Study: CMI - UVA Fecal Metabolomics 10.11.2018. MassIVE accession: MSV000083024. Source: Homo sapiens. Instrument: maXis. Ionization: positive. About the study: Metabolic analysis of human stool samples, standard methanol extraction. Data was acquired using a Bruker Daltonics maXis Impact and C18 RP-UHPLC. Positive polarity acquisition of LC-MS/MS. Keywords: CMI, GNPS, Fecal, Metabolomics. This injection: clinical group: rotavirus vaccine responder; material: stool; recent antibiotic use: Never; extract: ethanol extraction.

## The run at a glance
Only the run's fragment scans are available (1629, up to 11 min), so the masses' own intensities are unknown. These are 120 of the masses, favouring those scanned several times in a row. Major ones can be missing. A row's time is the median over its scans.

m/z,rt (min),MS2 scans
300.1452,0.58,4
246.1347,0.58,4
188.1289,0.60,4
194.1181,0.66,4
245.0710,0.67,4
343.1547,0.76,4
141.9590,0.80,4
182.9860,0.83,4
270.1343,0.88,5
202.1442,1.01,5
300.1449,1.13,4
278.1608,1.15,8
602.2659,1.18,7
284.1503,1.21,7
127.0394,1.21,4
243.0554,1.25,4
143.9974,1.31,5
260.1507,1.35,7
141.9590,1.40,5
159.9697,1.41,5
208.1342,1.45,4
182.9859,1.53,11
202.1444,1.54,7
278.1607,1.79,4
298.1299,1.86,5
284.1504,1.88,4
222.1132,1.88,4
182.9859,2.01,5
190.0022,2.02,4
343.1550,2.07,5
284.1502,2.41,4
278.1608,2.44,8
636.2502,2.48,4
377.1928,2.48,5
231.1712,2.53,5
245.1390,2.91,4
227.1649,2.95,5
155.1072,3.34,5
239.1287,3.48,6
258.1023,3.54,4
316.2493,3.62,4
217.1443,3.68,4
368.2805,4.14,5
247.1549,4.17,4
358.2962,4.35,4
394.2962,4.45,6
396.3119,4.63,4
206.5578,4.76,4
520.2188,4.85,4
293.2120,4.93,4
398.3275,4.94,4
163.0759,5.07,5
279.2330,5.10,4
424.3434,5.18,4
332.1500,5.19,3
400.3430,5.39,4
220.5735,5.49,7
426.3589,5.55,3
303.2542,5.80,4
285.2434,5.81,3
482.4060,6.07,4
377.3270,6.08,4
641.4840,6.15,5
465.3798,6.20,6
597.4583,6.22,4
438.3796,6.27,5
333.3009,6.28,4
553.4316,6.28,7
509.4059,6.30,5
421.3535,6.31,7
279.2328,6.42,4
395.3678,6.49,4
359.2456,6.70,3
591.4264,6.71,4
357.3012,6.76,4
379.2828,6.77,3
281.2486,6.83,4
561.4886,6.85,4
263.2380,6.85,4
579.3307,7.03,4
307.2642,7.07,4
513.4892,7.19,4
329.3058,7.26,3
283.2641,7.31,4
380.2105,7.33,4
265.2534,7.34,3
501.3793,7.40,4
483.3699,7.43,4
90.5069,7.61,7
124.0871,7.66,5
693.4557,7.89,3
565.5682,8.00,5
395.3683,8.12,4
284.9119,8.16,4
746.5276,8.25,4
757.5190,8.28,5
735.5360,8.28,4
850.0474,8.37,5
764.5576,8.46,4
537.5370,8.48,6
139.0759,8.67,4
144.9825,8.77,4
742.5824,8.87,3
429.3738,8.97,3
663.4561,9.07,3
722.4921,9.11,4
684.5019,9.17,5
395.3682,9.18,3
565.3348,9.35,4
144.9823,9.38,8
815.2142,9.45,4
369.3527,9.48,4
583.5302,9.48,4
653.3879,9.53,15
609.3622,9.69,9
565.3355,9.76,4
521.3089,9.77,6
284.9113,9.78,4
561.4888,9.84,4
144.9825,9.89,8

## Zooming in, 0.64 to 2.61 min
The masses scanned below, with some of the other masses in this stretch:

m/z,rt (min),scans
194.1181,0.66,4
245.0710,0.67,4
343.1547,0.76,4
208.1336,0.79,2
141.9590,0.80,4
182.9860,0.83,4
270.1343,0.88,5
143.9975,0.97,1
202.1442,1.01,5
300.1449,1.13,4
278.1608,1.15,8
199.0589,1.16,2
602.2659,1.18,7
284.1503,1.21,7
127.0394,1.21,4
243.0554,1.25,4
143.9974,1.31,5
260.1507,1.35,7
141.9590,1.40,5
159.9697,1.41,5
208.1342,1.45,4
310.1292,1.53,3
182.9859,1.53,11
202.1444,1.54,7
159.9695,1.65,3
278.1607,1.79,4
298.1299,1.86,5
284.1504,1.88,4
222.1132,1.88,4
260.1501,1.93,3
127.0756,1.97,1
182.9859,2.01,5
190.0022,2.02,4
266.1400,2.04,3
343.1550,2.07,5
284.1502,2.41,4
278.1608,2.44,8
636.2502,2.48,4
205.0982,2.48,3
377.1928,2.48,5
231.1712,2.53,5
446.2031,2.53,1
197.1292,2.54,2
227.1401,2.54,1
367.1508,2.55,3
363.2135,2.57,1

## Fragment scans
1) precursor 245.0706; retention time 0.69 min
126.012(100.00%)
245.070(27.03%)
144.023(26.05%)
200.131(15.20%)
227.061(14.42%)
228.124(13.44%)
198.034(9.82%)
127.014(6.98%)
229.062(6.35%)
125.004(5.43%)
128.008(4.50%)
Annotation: C8H13N4O3S+; most likely C8H12N4O3S as [M+H]+. No structure assigned. A better scan would help confirm this. (p = 0.75).
Peak formulas, by exact mass:
126.012: C4H4N3S+
128.008: C3H2N3O3+
144.023: C4H6N3OS+
198.034: C7H8N3O2S+
245.070: C8H13N4O3S+ (precursor)

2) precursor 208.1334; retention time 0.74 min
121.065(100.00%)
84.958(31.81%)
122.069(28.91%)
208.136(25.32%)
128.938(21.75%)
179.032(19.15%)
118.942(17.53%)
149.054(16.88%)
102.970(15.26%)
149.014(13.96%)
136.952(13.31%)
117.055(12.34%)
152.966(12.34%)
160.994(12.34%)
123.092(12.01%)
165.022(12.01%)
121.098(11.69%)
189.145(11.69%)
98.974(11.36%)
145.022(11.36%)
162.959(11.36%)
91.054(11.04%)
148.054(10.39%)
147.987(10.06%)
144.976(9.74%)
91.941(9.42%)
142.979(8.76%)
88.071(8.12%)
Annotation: Best ion formula, uncertain: C12H18NO2+. Much of the strong signal is not assigned to this ion.

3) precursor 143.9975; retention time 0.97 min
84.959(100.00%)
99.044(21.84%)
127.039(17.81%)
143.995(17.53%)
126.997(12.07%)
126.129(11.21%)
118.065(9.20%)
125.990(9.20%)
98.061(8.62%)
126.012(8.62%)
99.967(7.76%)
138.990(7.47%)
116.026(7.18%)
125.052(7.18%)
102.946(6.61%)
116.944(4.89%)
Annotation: No annotation.

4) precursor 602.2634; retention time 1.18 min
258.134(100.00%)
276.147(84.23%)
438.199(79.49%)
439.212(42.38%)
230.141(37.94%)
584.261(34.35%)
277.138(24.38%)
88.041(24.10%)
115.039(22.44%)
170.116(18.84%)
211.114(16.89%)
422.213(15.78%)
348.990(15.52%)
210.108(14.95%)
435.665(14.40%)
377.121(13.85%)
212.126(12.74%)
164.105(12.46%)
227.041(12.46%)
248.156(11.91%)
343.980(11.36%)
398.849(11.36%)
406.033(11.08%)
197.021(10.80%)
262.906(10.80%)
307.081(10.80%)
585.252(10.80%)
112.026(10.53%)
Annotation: By mass alone: 115.039 C5H7O3+.

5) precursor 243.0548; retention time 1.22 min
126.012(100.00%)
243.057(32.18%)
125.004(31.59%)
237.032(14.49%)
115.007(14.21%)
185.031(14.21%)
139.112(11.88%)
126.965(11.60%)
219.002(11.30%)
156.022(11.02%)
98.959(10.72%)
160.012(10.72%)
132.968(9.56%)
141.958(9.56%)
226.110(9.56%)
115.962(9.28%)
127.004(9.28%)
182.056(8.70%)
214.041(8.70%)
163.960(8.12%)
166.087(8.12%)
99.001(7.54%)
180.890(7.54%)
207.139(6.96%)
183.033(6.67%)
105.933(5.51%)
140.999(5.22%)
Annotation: Best ion formula, uncertain: C8H11N4O3S+. (p = 0.59).
Peak formulas, by exact mass:
99.001: C3H3N2S+
125.004: C4H3N3S+•
126.012: C4H4N3S+
156.022: C5H6N3OS+
182.056: C7H8N3O3+
183.033: C6H7N4OS+
243.057: C8H11N4O3S+ (precursor)
Structure candidates for C8H10N4O3S [M+H]+, most likely first:
CON=C(C(=O)NCC=O)c1csc(N)n1: 0.38
not listed: 0.62

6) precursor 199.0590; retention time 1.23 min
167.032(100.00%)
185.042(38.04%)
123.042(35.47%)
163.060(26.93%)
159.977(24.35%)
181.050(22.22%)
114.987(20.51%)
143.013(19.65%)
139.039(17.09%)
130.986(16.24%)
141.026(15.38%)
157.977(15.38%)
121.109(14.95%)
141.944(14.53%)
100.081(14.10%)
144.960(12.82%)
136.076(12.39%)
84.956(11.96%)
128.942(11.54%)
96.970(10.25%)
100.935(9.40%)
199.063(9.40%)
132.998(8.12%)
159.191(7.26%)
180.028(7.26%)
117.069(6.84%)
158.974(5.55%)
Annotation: Neutral losses: CH4O to 167.032, C2H4O2 to 139.039. By mass alone: 136.076 C8H10NO+. Candidate ion formulas, none certain: C7H12NaO5+, score 0.11.

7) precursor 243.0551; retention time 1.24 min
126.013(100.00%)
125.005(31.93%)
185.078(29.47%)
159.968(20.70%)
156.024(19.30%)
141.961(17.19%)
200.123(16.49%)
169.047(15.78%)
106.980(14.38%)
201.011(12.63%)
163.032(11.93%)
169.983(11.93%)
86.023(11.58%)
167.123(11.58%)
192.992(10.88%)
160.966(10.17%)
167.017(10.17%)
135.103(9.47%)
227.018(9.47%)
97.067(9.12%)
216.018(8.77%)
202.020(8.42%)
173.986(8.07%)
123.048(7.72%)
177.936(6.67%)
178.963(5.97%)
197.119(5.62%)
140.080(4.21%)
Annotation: Best ion formula, uncertain: C8H11N4O3S+. (p = 0.58).
Peak formulas, by exact mass:
106.980: C2H3O3S+
125.005: C6H5OS+
126.013: C4H4N3S+
Structure candidates for C8H10N4O3S [M+H]+, most likely first:
CON=C(C(=O)NCC=O)c1csc(N)n1: 0.38
not listed: 0.62

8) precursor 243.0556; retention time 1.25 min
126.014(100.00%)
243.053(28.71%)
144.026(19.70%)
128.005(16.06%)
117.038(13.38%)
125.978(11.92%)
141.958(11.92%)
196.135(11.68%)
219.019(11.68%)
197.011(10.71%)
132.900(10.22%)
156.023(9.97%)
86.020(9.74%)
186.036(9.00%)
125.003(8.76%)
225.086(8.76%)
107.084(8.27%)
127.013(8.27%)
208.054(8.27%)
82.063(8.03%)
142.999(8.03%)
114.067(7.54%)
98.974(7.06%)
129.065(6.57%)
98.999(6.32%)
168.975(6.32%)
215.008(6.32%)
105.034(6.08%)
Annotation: By mass alone: 129.065 C5H9N2O2+.

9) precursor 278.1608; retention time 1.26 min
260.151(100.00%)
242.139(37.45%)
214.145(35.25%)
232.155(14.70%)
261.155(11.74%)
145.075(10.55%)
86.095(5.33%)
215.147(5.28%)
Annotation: Best ion formula, uncertain: C12H24NO6+. A better scan would help confirm this.

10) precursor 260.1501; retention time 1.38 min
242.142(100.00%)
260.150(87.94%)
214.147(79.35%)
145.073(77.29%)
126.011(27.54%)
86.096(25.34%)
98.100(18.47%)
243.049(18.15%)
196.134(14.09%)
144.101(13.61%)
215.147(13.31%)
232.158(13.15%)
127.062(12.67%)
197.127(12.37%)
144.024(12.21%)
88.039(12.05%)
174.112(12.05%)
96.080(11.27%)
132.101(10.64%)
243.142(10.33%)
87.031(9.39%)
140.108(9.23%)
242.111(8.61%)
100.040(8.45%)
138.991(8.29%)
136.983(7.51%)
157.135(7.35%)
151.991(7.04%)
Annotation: C12H22NO5+; most likely C12H21NO5 as [M+H]+. No structure assigned.

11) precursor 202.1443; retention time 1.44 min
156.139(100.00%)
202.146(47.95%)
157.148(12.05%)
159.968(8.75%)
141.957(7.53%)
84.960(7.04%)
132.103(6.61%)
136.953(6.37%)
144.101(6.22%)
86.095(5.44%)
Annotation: C10H20NO3+; most likely C10H19NO3 as [M+H]+. No structure assigned. (p = 0.82). Class: Carboxylic acids and derivatives.
Peak formulas, by exact mass:
144.101: C7H14NO2+
156.139: C9H18NO+
202.146: C10H20NO3+ (precursor)

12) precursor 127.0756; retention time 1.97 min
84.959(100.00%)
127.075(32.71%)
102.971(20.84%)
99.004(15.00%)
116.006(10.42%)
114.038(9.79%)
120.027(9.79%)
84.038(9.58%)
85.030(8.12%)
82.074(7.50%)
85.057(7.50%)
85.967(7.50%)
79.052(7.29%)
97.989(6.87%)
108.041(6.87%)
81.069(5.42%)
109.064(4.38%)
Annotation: Best ion formula, uncertain: C7H11O2+. Much of the strong signal is not assigned to this ion.

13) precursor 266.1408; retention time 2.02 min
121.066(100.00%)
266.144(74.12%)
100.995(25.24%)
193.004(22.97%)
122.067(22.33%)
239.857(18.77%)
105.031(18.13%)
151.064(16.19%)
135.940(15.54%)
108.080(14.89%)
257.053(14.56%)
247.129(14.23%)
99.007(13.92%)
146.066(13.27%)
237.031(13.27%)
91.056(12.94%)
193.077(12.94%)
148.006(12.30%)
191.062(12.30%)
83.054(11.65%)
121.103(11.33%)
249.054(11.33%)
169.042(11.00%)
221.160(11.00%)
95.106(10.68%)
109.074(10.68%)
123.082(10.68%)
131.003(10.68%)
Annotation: No confident match or formula.

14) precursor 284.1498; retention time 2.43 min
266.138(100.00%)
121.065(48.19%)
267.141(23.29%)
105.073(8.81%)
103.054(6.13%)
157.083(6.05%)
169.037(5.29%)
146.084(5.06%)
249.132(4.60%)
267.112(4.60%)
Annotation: C14H22NO5+; most likely C14H21NO5 as [M+H]+. No structure assigned. A better scan would help confirm this. (p = 0.88).
Peak formulas, by exact mass:
103.054: C8H7+
121.065: C8H9O+
266.138: C14H20NO4+
Structure candidates for C14H21NO5 [M+H]+, most likely first:
3,4,5,6-tetrahydroxy-2-(2-phenylethylamino)hexanal, O=CC(NCCc1ccccc1)C(O)C(O)C(O)CO: 0.40
not listed: 0.60

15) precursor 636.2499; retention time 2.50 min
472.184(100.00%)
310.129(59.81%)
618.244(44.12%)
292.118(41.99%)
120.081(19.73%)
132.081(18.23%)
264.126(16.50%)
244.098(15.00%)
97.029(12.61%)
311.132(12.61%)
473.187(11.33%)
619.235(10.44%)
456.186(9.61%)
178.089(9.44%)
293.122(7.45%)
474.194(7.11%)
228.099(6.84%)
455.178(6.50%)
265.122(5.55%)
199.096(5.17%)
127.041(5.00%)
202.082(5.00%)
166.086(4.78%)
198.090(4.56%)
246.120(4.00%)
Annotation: C27H42NO16+; most likely C27H41NO16 as [M+H]+. No structure assigned.

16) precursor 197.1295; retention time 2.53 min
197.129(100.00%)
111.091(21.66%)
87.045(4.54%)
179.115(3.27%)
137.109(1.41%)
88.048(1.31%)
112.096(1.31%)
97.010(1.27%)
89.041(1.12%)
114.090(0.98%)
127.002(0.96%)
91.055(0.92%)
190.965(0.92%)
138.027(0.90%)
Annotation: C10H17N2O2+; most likely C10H16N2O2 as [M+H]+. No structure assigned. (p = 0.80).
Peak formulas, by exact mass:
87.045: C4H7O2+
91.055: C7H7+
111.091: C6H11N2+
197.129: C10H17N2O2+ (precursor)

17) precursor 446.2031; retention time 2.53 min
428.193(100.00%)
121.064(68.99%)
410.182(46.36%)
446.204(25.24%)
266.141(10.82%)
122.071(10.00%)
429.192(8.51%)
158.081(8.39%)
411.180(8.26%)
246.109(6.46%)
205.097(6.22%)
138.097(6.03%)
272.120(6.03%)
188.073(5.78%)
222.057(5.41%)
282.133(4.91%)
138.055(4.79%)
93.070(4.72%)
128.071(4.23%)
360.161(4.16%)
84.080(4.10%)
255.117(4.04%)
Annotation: Neutral losses: H2O to 428.193, 2 H2O to 410.182.

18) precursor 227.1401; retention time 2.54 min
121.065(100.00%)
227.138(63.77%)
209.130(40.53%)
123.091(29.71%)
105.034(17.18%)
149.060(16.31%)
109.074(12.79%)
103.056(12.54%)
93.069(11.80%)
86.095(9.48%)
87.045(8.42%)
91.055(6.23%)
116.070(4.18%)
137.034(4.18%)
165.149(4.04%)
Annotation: Best ion formula, uncertain: C11H19N2O3+. (p = 0.83).
Peak formulas, by exact mass:
87.045: C4H7O2+
91.055: C7H7+
93.069: C7H9+
105.034: C7H5O+
116.070: C5H10NO2+
121.065: C8H9O+
123.091: C7H11N2+
149.060: C9H9O2+
209.130: C11H17N2O2+
227.138: C11H19N2O3+ (precursor)

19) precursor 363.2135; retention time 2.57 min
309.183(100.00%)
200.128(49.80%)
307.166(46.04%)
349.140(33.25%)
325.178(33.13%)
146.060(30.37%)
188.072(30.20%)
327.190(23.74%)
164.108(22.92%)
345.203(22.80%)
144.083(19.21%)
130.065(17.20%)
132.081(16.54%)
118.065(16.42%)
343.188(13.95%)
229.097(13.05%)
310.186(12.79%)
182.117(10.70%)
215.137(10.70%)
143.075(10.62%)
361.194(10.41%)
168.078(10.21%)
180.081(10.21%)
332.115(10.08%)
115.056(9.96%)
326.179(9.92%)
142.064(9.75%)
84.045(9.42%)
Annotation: C16H31N2O7+; most likely C16H30N2O7 as [M+H]+. No structure assigned.

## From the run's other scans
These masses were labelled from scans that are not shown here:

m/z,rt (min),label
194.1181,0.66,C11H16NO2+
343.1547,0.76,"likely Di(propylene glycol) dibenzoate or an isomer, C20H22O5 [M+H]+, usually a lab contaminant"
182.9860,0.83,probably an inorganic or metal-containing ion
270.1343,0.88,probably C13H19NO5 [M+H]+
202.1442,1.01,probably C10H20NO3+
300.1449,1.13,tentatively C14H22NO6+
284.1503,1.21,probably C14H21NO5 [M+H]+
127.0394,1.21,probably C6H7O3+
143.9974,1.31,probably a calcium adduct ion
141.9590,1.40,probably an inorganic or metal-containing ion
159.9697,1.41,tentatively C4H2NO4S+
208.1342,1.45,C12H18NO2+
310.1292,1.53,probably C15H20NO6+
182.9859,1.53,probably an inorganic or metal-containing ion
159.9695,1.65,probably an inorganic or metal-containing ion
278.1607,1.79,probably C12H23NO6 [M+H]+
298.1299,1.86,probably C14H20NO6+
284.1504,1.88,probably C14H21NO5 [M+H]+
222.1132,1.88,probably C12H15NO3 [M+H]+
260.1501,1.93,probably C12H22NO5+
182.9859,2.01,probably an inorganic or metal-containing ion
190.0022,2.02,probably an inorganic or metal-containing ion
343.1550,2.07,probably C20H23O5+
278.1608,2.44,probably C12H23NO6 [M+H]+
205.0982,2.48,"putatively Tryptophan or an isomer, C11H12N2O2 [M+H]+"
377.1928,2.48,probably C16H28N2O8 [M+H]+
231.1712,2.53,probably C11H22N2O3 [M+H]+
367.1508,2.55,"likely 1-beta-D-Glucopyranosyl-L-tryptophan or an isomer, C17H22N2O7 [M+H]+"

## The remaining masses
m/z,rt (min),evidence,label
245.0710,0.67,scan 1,probably C8H12N4O3S [M+H]+
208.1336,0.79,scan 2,tentatively C12H18NO2+ (the spectrum may be mixed)
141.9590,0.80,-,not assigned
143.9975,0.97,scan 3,not assigned
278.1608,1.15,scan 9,tentatively C12H24NO6+
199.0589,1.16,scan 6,not assigned
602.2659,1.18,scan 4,not assigned
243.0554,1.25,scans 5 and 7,tentatively C8H11N4O3S+
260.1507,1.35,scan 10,probably C12H21NO5 [M+H]+
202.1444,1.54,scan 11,probably C10H19NO3 [M+H]+
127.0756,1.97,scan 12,tentatively C7H11O2+ (the spectrum may be mixed)
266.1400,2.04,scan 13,not assigned
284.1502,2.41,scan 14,probably C14H21NO5 [M+H]+
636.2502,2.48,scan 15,probably C27H41NO16 [M+H]+
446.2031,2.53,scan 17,not assigned
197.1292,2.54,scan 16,probably C10H16N2O2 [M+H]+
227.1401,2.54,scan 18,tentatively C11H19N2O3+
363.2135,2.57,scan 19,probably C16H30N2O7 [M+H]+